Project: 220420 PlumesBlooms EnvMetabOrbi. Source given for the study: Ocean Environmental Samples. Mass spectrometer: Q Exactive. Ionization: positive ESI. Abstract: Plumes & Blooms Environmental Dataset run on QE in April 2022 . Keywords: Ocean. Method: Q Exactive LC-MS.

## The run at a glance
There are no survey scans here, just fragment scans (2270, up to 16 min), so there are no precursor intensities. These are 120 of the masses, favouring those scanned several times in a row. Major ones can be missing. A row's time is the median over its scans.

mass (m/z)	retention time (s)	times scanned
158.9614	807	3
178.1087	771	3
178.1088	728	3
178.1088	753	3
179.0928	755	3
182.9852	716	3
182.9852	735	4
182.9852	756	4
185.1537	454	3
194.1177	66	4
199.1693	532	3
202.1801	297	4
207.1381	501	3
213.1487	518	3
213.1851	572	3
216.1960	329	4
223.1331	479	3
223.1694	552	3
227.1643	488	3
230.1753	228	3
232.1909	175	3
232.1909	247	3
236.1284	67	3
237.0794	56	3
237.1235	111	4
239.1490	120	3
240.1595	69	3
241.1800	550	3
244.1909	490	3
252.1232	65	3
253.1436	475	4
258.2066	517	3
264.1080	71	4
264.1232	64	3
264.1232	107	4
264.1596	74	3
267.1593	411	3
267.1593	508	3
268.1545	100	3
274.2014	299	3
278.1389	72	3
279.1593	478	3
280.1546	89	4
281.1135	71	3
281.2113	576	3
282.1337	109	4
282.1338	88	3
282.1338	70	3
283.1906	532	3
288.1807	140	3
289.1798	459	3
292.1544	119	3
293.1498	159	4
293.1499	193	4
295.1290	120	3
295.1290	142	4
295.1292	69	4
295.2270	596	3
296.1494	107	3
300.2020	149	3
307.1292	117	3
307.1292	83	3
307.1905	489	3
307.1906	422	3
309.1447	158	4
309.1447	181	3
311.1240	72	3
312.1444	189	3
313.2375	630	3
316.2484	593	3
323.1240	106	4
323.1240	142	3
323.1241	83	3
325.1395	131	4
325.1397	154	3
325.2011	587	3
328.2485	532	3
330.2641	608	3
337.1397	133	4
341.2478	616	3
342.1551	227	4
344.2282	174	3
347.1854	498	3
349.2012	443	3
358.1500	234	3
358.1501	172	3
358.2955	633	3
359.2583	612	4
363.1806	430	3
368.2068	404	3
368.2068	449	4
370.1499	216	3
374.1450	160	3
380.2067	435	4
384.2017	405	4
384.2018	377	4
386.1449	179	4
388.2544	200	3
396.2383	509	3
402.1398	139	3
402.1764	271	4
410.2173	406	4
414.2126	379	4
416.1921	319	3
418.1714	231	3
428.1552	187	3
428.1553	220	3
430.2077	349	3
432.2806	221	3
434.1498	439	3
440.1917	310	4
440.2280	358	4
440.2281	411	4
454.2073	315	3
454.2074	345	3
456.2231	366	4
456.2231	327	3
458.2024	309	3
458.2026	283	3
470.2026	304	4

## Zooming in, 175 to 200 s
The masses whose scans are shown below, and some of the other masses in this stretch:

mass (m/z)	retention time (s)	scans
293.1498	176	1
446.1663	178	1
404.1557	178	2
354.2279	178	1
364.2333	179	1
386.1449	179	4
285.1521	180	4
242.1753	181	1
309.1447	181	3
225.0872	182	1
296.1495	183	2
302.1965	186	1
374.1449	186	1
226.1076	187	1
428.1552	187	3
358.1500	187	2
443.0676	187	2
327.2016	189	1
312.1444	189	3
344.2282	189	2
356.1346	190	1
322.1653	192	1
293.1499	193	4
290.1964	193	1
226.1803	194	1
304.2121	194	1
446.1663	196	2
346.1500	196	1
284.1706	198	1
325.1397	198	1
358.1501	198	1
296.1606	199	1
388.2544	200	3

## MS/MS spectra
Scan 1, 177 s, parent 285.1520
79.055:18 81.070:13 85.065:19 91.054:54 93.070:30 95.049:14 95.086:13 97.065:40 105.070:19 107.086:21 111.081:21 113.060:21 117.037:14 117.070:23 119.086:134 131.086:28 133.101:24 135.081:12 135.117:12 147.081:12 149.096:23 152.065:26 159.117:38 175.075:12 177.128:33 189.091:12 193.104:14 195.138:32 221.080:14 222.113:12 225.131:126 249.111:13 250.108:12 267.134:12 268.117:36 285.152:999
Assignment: Tentative composition C15H25O3S+. Confidence 0.85.
Assigned peaks:
- 79.055 C6H7+
- 81.070 C6H9+
- 85.065 C5H9O+
- 91.054 C7H7+ (loss of C8H18O3S)
- 93.070 C7H9+ (loss of C8H16O3S)
- 95.049 C6H7O+ (loss of C9H18O2S)
- 95.086 C7H11+ (loss of C8H14O3S)
- 97.065 C6H9O+ (loss of C9H16O2S)
- 105.070 C8H9+ (loss of C7H16O3S)
- 107.086 C8H11+ (loss of C7H14O3S)
- 111.081 C7H11O+ (loss of C8H14O2S)
- 113.060 C6H9O2+ (loss of C9H16OS)
- 117.037 C5H9OS+ (loss of C10H16O2)
- 117.070 C9H9+
- 119.086 C9H11+ (loss of C6H14O3S)
- 131.086 C10H11+
- 135.081 C9H11O+ (loss of C6H14O2S)
- 135.117 C10H15+ (loss of C5H10O3S)
- 147.081 C10H11O+
- 149.096 C10H13O+ (loss of C5H12O2S)
- 152.065 C9H12S+•
- 159.117 C12H15+
- 177.128 C12H17O+ (loss of C3H8O2S)
- 189.091 C12H13O2+
- 193.104 C12H17S+ (loss of C3H8O3)
- 195.138 C12H19O2+ (loss of C3H6OS)
- 225.131 C13H21OS+ (loss of C2H4O2)
- 285.152 C15H25O3S+ (precursor)

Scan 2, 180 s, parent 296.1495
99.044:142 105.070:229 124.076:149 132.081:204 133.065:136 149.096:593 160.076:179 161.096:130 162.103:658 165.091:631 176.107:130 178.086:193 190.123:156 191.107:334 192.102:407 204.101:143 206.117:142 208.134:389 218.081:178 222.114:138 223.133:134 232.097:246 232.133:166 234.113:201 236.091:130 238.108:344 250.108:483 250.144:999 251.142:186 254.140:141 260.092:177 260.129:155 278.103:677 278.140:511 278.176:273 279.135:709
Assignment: Precursor loses 2 H2O to 260.129, CH2O2 to 250.144, C2H6O to 250.108, CH2O2 + H2O to 232.133. Fragments with one fitting formula: 165.091 C10H13O2+, 162.103 C9H12N3+, 149.096 C10H13O+, 132.081 C9H10N+, 124.076 C7H10NO+, 105.070 C8H9+, 99.044 C5H7O2+. Formula: undetermined. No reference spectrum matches.

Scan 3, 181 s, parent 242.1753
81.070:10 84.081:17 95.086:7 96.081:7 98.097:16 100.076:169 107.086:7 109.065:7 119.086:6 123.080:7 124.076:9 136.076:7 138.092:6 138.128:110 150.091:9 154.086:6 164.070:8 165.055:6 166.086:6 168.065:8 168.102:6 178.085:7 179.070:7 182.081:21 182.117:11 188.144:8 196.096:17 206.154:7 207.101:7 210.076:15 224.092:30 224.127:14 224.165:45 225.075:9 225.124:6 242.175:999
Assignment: C13H24NO3+; most likely C13H23NO3 as [M+H]+. No structure assigned. Confidence 0.86.
Assigned peaks:
- 81.070 C6H9+ (loss of C7H15NO3)
- 84.081 C5H10N+ (loss of C8H14O3)
- 96.081 C6H10N+ (loss of C7H14O3)
- 98.097 C6H12N+ (loss of C7H12O3)
- 100.076 C5H10NO+ (loss of C8H14O2)
- 107.086 C8H11+ (loss of C5H13NO3)
- 109.065 C7H9O+ (loss of C6H15NO2)
- 123.080 C8H11O+ (loss of C5H13NO2)
- 124.076 C7H10NO+ (loss of C6H14O2)
- 138.128 C9H16N+ (loss of C4H8O3)
- 182.117 C10H16NO2+ (loss of C3H8O)
- 188.144 C13H18N+ (loss of 3 H2O)
- 206.154 C13H20NO+ (loss of 2 H2O)
- 224.165 C13H22NO2+ (loss of H2O)
- 242.175 C13H24NO3+ (precursor)

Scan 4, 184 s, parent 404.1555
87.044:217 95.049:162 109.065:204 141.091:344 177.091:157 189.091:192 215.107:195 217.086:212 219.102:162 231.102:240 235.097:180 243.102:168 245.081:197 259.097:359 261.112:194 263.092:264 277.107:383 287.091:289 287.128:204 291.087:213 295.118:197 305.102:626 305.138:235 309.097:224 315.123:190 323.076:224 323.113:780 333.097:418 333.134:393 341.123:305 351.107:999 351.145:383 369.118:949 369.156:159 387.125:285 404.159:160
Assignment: C17H26NO10+; most likely C17H22O10 as [M+NH4]+. No structure assigned. Confidence 0.97.
Assigned peaks:
- 87.044 C4H7O2+
- 95.049 C6H7O+
- 109.065 C7H9O+
- 141.091 C8H13O2+
- 177.091 C11H13O2+
- 189.091 C12H13O2+
- 215.107 C14H15O2+
- 217.086 C13H13O3+
- 219.102 C13H15O3+ (loss of C4H11NO7)
- 231.102 C14H15O3+
- 235.097 C13H15O4+ (loss of C4H11NO6)
- 243.102 C15H15O3+
- 245.081 C14H13O4+
- 259.097 C15H15O4+
- 261.112 C15H17O4+
- 263.092 C14H15O5+
- 277.107 C15H17O5+
- 287.091 C16H15O5+
- 291.087 C15H15O6+
- 295.118 C15H19O6+ (loss of C2H7NO4)
- 305.102 C16H17O6+
- 309.097 C15H17O7+
- 323.076 C15H15O8+
- 323.113 C16H19O7+
- 333.097 C17H17O7+
- 341.123 C16H21O8+ (loss of CH5NO2)
- 351.107 C17H19O8+ (loss of 2 H2O + NH3)
- 369.118 C17H21O9+ (loss of H2O + NH3)
- 404.159 C17H26NO10+ (precursor)

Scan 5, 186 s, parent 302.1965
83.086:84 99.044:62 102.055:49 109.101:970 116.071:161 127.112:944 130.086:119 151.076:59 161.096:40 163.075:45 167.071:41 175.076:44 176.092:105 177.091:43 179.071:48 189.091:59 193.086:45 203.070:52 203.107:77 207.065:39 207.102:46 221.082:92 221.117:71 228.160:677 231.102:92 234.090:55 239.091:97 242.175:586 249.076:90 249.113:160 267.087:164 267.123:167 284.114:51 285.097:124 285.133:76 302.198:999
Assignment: Composition C15H28NO5+; not identified further. Confidence 0.98.
Assigned peaks:
- 83.086 C6H11+
- 99.044 C5H7O2+
- 102.055 C4H8NO2+
- 109.101 C8H13+ (loss of C7H15NO5)
- 116.071 C5H10NO2+ (loss of C10H18O3)
- 127.112 C8H15O+ (loss of C7H13NO4)
- 130.086 C6H12NO2+ (loss of C9H16O3)
- 151.076 C9H11O2+
- 161.096 C11H13O+
- 163.075 C10H11O2+
- 176.092 C7H14NO4+ (loss of C8H14O)
- 189.091 C12H13O2+
- 203.107 C13H15O2+
- 207.102 C12H15O3+
- 221.117 C13H17O3+
- 228.160 C12H22NO3+ (loss of C3H6O2)
- 242.175 C13H24NO3+ (loss of C2H4O2)
- 302.198 C15H28NO5+ (precursor)

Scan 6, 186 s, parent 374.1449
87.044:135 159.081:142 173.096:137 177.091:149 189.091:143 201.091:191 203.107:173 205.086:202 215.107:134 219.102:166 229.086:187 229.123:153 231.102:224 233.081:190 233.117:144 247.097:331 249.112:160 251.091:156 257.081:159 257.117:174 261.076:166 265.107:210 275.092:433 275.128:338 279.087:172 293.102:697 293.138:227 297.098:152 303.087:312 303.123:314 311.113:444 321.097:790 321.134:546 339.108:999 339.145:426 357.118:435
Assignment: C16H24NO9+; most likely C16H20O9 as [M+NH4]+. No structure assigned. Confidence 0.99.
Assigned peaks:
- 87.044 C4H7O2+
- 159.081 C11H11O+
- 173.096 C12H13O+
- 177.091 C11H13O2+ (loss of C5H11NO7)
- 189.091 C12H13O2+ (loss of C4H11NO7)
- 201.091 C13H13O2+
- 203.107 C13H15O2+ (loss of C3H9NO7)
- 205.086 C12H13O3+ (loss of C4H11NO6)
- 215.107 C14H15O2+
- 219.102 C13H15O3+ (loss of C3H9NO6)
- 229.086 C14H13O3+
- 229.123 C15H17O2+
- 231.102 C14H15O3+
- 233.081 C13H13O4+
- 233.117 C14H17O3+ (loss of C2H7NO6)
- 247.097 C14H15O4+
- 249.112 C14H17O4+ (loss of C2H7NO5)
- 251.091 C13H15O5+ (loss of C3H9NO4)
- 257.081 C15H13O4+
- 261.076 C14H13O5+
- 265.107 C14H17O5+ (loss of C2H7NO4)
- 275.092 C15H15O5+
- 279.087 C14H15O6+
- 293.102 C15H17O6+
- 297.098 C14H17O7+ (loss of C2H7NO2)
- 303.087 C16H15O6+
- 311.113 C15H19O7+ (loss of CH5NO2)
- 321.097 C16H17O7+ (loss of 2 H2O + NH3)
- 339.108 C16H19O8+ (loss of H2O + NH3)
- 357.118 C16H21O9+ (loss of NH3)

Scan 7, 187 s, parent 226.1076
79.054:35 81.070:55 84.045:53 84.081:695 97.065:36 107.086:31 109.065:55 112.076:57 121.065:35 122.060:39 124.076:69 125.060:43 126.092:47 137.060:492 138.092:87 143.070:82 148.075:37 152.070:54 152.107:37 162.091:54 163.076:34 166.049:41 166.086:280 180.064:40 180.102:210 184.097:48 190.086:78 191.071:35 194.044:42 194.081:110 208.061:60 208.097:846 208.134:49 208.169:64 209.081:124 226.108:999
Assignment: C11H16NO4+; most likely C11H15NO4 as [M+H]+. No structure assigned. Confidence 0.87.
Assigned peaks:
- 79.054 C6H7+ (loss of C5H9NO4)
- 81.070 C6H9+ (loss of C5H7NO4)
- 84.045 C4H6NO+ (loss of C7H10O3)
- 84.081 C5H10N+ (loss of C6H6O4)
- 97.065 C6H9O+ (loss of C5H7NO3)
- 109.065 C7H9O+ (loss of C4H7NO3)
- 112.076 C6H10NO+ (loss of C5H6O3)
- 121.065 C8H9O+ (loss of C3H7NO3)
- 122.060 C7H8NO+ (loss of C4H8O3)
- 124.076 C7H10NO+ (loss of C4H6O3)
- 125.060 C7H9O2+ (loss of C4H7NO2)
- 126.092 C7H12NO+ (loss of C4H4O3)
- 137.060 C8H9O2+ (loss of C3H7NO2)
- 138.092 C8H12NO+ (loss of C3H4O3)
- 143.070 C7H11O3+ (loss of C4H5NO)
- 148.075 C9H10NO+ (loss of C2H6O3)
- 152.070 C8H10NO2+ (loss of C3H6O2)
- 152.107 C9H14NO+ (loss of C2H2O3)
- 162.091 C10H12NO+ (loss of CH2O2 + H2O)
- 163.076 C10H11O2+ (loss of CH5NO2)
- 166.049 C8H8NO3+ (loss of C3H8O)
- 166.086 C9H12NO2+ (loss of C2H4O2)
- 180.102 C10H14NO2+ (loss of CH2O2)
- 184.097 C9H14NO3+ (loss of C2H2O)
- 190.086 C11H12NO2+ (loss of 2 H2O)
- 191.071 C11H11O3+ (loss of H2O + NH3)
- 194.081 C10H12NO3+ (loss of CH4O)
- 208.097 C11H14NO3+ (loss of H2O)
- 209.081 C11H13O4+ (loss of NH3)
- 226.108 C11H16NO4+ (precursor)

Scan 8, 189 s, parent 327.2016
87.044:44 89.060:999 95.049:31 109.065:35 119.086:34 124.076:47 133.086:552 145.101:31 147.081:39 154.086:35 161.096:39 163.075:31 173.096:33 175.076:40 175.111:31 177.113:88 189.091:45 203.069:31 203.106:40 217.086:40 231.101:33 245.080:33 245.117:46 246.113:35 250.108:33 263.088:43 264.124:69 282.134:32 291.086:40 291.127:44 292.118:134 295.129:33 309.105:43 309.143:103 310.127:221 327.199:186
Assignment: Tentatively heptaethylene glycol, OCCOCCOCCOCCOCCOCCOCCO or a related isomer (C14H30O8, [M+H]+). Confidence 0.69.
Possible structures for C14H30O8 [M+H]+ (probability):
- heptaethylene glycol, OCCOCCOCCOCCOCCOCCOCCO (14%)
- none of these (86%)
Assigned peaks:
- 87.044 C4H7O2+
- 89.060 C4H9O2+
- 177.113 C8H17O4+ (loss of C6H14O4)
- 327.199 C14H31O8+ (precursor)

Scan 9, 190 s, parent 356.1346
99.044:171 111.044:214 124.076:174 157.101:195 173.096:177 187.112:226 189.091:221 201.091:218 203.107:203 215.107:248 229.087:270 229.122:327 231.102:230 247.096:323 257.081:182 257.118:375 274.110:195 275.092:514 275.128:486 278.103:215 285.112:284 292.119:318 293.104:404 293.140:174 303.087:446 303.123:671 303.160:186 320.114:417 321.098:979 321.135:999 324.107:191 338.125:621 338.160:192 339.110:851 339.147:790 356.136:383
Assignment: Composition C16H22NO8+; not identified further.

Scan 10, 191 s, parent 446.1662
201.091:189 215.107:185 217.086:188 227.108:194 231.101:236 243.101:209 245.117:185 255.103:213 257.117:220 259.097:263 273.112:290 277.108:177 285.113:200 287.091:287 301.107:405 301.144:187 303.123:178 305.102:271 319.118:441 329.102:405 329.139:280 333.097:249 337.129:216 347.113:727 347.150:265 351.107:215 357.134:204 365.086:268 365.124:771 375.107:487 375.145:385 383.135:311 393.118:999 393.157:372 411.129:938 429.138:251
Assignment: C19H28NO11+; most likely C19H24O11 as [M+NH4]+. No structure assigned. Confidence 0.91.
Assigned peaks:
- 201.091 C13H13O2+
- 215.107 C14H15O2+
- 217.086 C13H13O3+
- 227.108 C15H15O2+
- 231.101 C14H15O3+
- 243.101 C15H15O3+
- 245.117 C15H17O3+
- 255.103 C16H15O3+
- 257.117 C16H17O3+
- 273.112 C16H17O4+
- 277.108 C15H17O5+ (loss of C4H11NO6)
- 285.113 C17H17O4+
- 287.091 C16H15O5+
- 301.107 C17H17O5+
- 301.144 C18H21O4+
- 303.123 C17H19O5+
- 305.102 C16H17O6+
- 319.118 C17H19O6+
- 329.102 C18H17O6+
- 333.097 C17H17O7+
- 337.129 C17H21O7+ (loss of C2H7NO4)
- 347.113 C18H19O7+
- 351.107 C17H19O8+
- 365.124 C18H21O8+
- 375.107 C19H19O8+
- 393.118 C19H21O9+ (loss of 2 H2O + NH3)
- 411.129 C19H23O10+ (loss of H2O + NH3)

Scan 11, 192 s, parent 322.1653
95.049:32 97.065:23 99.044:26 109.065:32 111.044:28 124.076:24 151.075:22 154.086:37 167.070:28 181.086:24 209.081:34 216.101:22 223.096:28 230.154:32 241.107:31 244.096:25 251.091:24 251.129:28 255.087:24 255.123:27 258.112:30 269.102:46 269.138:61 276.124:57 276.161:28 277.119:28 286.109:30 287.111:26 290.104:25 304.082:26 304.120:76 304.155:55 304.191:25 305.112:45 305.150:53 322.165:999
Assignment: C17H24NO5+; most likely C17H23NO5 as [M+H]+. No structure assigned. Confidence 0.84.
Assigned peaks:
- 95.049 C6H7O+
- 97.065 C6H9O+
- 99.044 C5H7O2+
- 109.065 C7H9O+
- 111.044 C6H7O2+
- 124.076 C7H10NO+ (loss of C10H14O4)
- 151.075 C9H11O2+ (loss of C8H13NO3)
- 154.086 C8H12NO2+ (loss of C9H12O3)
- 167.070 C9H11O3+ (loss of C8H13NO2)
- 181.086 C10H13O3+ (loss of C7H11NO2)
- 209.081 C11H13O4+ (loss of C6H11NO)
- 223.096 C12H15O4+ (loss of C5H9NO)
- 230.154 C15H20NO+ (loss of C2H4O4)
- 241.107 C12H17O5+ (loss of C5H7N)
- 251.091 C13H15O5+ (loss of C4H9N)
- 251.129 C14H19O4+ (loss of C3H5NO)
- 255.123 C13H19O5+ (loss of C4H5N)
- 258.112 C15H16NO3+
- 269.138 C14H21O5+ (loss of C3H3N)
- 276.124 C15H18NO4+ (loss of C2H6O)
- 276.161 C16H22NO3+ (loss of CH2O2)
- 304.155 C17H22NO4+ (loss of H2O)
- 322.165 C17H24NO5+ (precursor)

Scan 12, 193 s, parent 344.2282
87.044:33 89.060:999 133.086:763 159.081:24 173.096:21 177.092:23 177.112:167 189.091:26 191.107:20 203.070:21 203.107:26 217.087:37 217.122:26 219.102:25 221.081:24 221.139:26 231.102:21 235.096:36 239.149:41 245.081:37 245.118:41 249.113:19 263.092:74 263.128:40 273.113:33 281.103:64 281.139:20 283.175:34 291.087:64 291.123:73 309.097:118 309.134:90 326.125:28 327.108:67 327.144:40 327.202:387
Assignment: Comes out with scan 8, and together they fit one molecule, C14H30O8, as [M+H]+ there and [M+NH4]+ here. [M+NH4]+ of C14H30O8: heptaethylene glycol, OCCOCCOCCOCCOCCOCCOCCO, or an isomer much like it. Confidence 0.90.
Possible structures for C14H30O8 [M+NH4]+ (probability):
- heptaethylene glycol, OCCOCCOCCOCCOCCOCCOCCO (15%)
- none of these (85%)
Assigned peaks:
- 89.060 C4H9O2+
- 177.112 C8H17O4+
- 239.149 C10H23O6+ (loss of C4H11NO2)
- 327.202 C14H31O8+ (loss of NH3)

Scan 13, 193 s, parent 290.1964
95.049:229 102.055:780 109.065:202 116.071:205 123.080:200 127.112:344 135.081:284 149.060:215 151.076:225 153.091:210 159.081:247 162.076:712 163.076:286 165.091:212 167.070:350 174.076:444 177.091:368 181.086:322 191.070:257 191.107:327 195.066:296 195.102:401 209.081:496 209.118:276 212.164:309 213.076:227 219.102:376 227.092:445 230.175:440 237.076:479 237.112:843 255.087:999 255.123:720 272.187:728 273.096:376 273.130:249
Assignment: C14H28NO5+; most likely C14H27NO5 as [M+H]+. No structure assigned.

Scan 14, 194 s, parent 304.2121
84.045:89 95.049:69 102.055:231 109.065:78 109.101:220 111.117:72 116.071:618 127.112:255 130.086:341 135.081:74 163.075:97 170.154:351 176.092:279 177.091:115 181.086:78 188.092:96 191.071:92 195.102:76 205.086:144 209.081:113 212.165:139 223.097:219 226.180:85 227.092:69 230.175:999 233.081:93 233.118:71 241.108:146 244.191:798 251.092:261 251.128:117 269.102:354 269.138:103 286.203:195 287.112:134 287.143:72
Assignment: Precursor loses H2O to 286.203, C2H4O2 to 244.191. Candidate ion formulas, none certain: C15H30NO5+, score 0.86. Top candidate: [M+H]+ of C15H29NO5. Assuming C15H30NO5+: assigned ions: 244.191 C13H26NO3+, 230.175 C12H24NO3+, 226.180 C13H24NO2+, 212.165 C12H22NO2+, 188.092 C8H14NO4+, 176.092 C7H14NO4+, 170.154 C10H20NO+, 163.075 C10H11O2+, 135.081 C9H11O+, 130.086 C6H12NO2+, 127.112 C8H15O+, 116.071 C5H10NO2+, 111.117 C8H15+, 109.101 C8H13+, 109.065 C7H9O+, 102.055 C4H8NO2+, 95.049 C6H7O+, 84.045 C4H6NO+. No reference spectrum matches.

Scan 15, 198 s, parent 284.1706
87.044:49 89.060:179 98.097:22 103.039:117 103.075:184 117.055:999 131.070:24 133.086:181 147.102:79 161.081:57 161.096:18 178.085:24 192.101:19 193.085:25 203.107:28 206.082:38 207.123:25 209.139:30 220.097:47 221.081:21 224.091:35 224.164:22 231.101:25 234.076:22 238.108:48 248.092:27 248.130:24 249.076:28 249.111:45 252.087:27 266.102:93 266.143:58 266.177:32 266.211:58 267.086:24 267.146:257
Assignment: C11H26NO7+; most likely C11H22O7 as [M+NH4]+. No structure assigned. Confidence 0.98.
Assigned peaks:
- 87.044 C4H7O2+
- 89.060 C4H9O2+ (loss of C7H17NO5)
- 103.039 C4H7O3+
- 103.075 C5H11O2+ (loss of C6H15NO5)
- 117.055 C5H9O3+
- 147.102 C7H15O3+ (loss of C4H11NO4)

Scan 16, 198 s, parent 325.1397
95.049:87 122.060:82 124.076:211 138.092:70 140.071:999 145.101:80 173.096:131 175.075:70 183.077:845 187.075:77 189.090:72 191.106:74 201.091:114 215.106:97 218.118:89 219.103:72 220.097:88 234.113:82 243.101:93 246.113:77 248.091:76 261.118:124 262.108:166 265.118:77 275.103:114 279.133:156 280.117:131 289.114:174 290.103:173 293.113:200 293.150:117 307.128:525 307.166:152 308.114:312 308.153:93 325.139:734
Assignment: Composition C15H21N2O6+; not identified further. This scan alone may not settle the call. Confidence 0.96.
Assigned peaks:
- 95.049 C6H7O+
- 122.060 C7H8NO+
- 124.076 C7H10NO+
- 138.092 C8H12NO+ (loss of C7H9NO5)
- 140.071 C7H10NO2+ (loss of C8H11NO4)
- 173.096 C12H13O+ (loss of C3H8N2O5)
- 175.075 C11H11O2+ (loss of C4H10N2O4)
- 183.077 C8H11N2O3+ (loss of C7H10O3)
- 187.075 C12H11O2+ (loss of C3H10N2O4)
- 189.090 C12H13O2+ (loss of C3H8N2O4)
- 191.106 C12H15O2+ (loss of C3H6N2O4)
- 201.091 C13H13O2+ (loss of C2H8N2O4)
- 215.106 C14H15O2+ (loss of CH6N2O4)
- 218.118 C13H16NO2+ (loss of C2H5NO4)
- 219.103 C13H15O3+ (loss of C2H6N2O3)
- 220.097 C12H14NO3+ (loss of C3H7NO3)
- 234.113 C13H16NO3+ (loss of C2H5NO3)
- 246.113 C14H16NO3+ (loss of CH5NO3)
- 248.091 C13H14NO4+ (loss of C2H7NO2)
- 262.108 C14H16NO4+ (loss of CH5NO2)
- 265.118 C13H17N2O4+ (loss of C2H4O2)
- 275.103 C14H15N2O4+
- 279.133 C14H19N2O4+ (loss of CH2O2)
- 280.117 C14H18NO5+ (loss of CH3NO)
- 290.103 C15H16NO5+ (loss of H2O + NH3)
- 293.113 C14H17N2O5+ (loss of CH4O)
- 308.114 C15H18NO6+ (loss of NH3)
- 325.139 C15H21N2O6+ (precursor)

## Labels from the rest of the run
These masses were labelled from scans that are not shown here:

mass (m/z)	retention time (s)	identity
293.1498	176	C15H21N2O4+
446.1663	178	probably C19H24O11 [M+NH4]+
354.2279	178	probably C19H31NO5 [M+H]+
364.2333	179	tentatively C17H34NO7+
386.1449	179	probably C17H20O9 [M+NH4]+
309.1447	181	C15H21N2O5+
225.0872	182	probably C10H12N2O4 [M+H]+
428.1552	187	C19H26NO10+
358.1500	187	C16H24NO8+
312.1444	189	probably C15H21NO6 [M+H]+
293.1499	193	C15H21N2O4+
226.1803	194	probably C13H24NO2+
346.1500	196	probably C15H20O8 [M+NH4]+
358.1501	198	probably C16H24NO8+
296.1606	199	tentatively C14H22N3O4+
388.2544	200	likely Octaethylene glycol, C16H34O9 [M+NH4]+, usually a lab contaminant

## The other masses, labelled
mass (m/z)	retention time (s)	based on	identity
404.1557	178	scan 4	probably C17H22O10 [M+NH4]+
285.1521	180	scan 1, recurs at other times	tentatively C15H25O3S+ (perhaps background, or a peak's tail)
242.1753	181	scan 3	probably C13H23NO3 [M+H]+
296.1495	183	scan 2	no label
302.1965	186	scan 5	C15H28NO5+
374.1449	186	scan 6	probably C16H20O9 [M+NH4]+
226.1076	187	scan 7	probably C11H15NO4 [M+H]+
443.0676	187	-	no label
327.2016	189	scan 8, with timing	probably [M+H]+ of the molecule that gives 344.2282 (heptaethylene glycol or an isomer), usually a lab contaminant
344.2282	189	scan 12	heptaethylene glycol or an isomer, C14H30O8 [M+NH4]+, usually a lab contaminant
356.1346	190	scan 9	probably C16H22NO8+
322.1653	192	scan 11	probably C17H23NO5 [M+H]+
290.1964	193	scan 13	probably C14H27NO5 [M+H]+
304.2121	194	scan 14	no label
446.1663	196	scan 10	probably C19H24O11 [M+NH4]+
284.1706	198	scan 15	probably C11H22O7 [M+NH4]+
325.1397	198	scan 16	probably C15H21N2O6+

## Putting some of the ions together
- At 189 s, 2 masses probably come from one molecule, heptaethylene glycol or an isomer (C14H30O8), usually a lab contaminant: 344.2282 [M+NH4]+ and 327.2016 [M+H]+.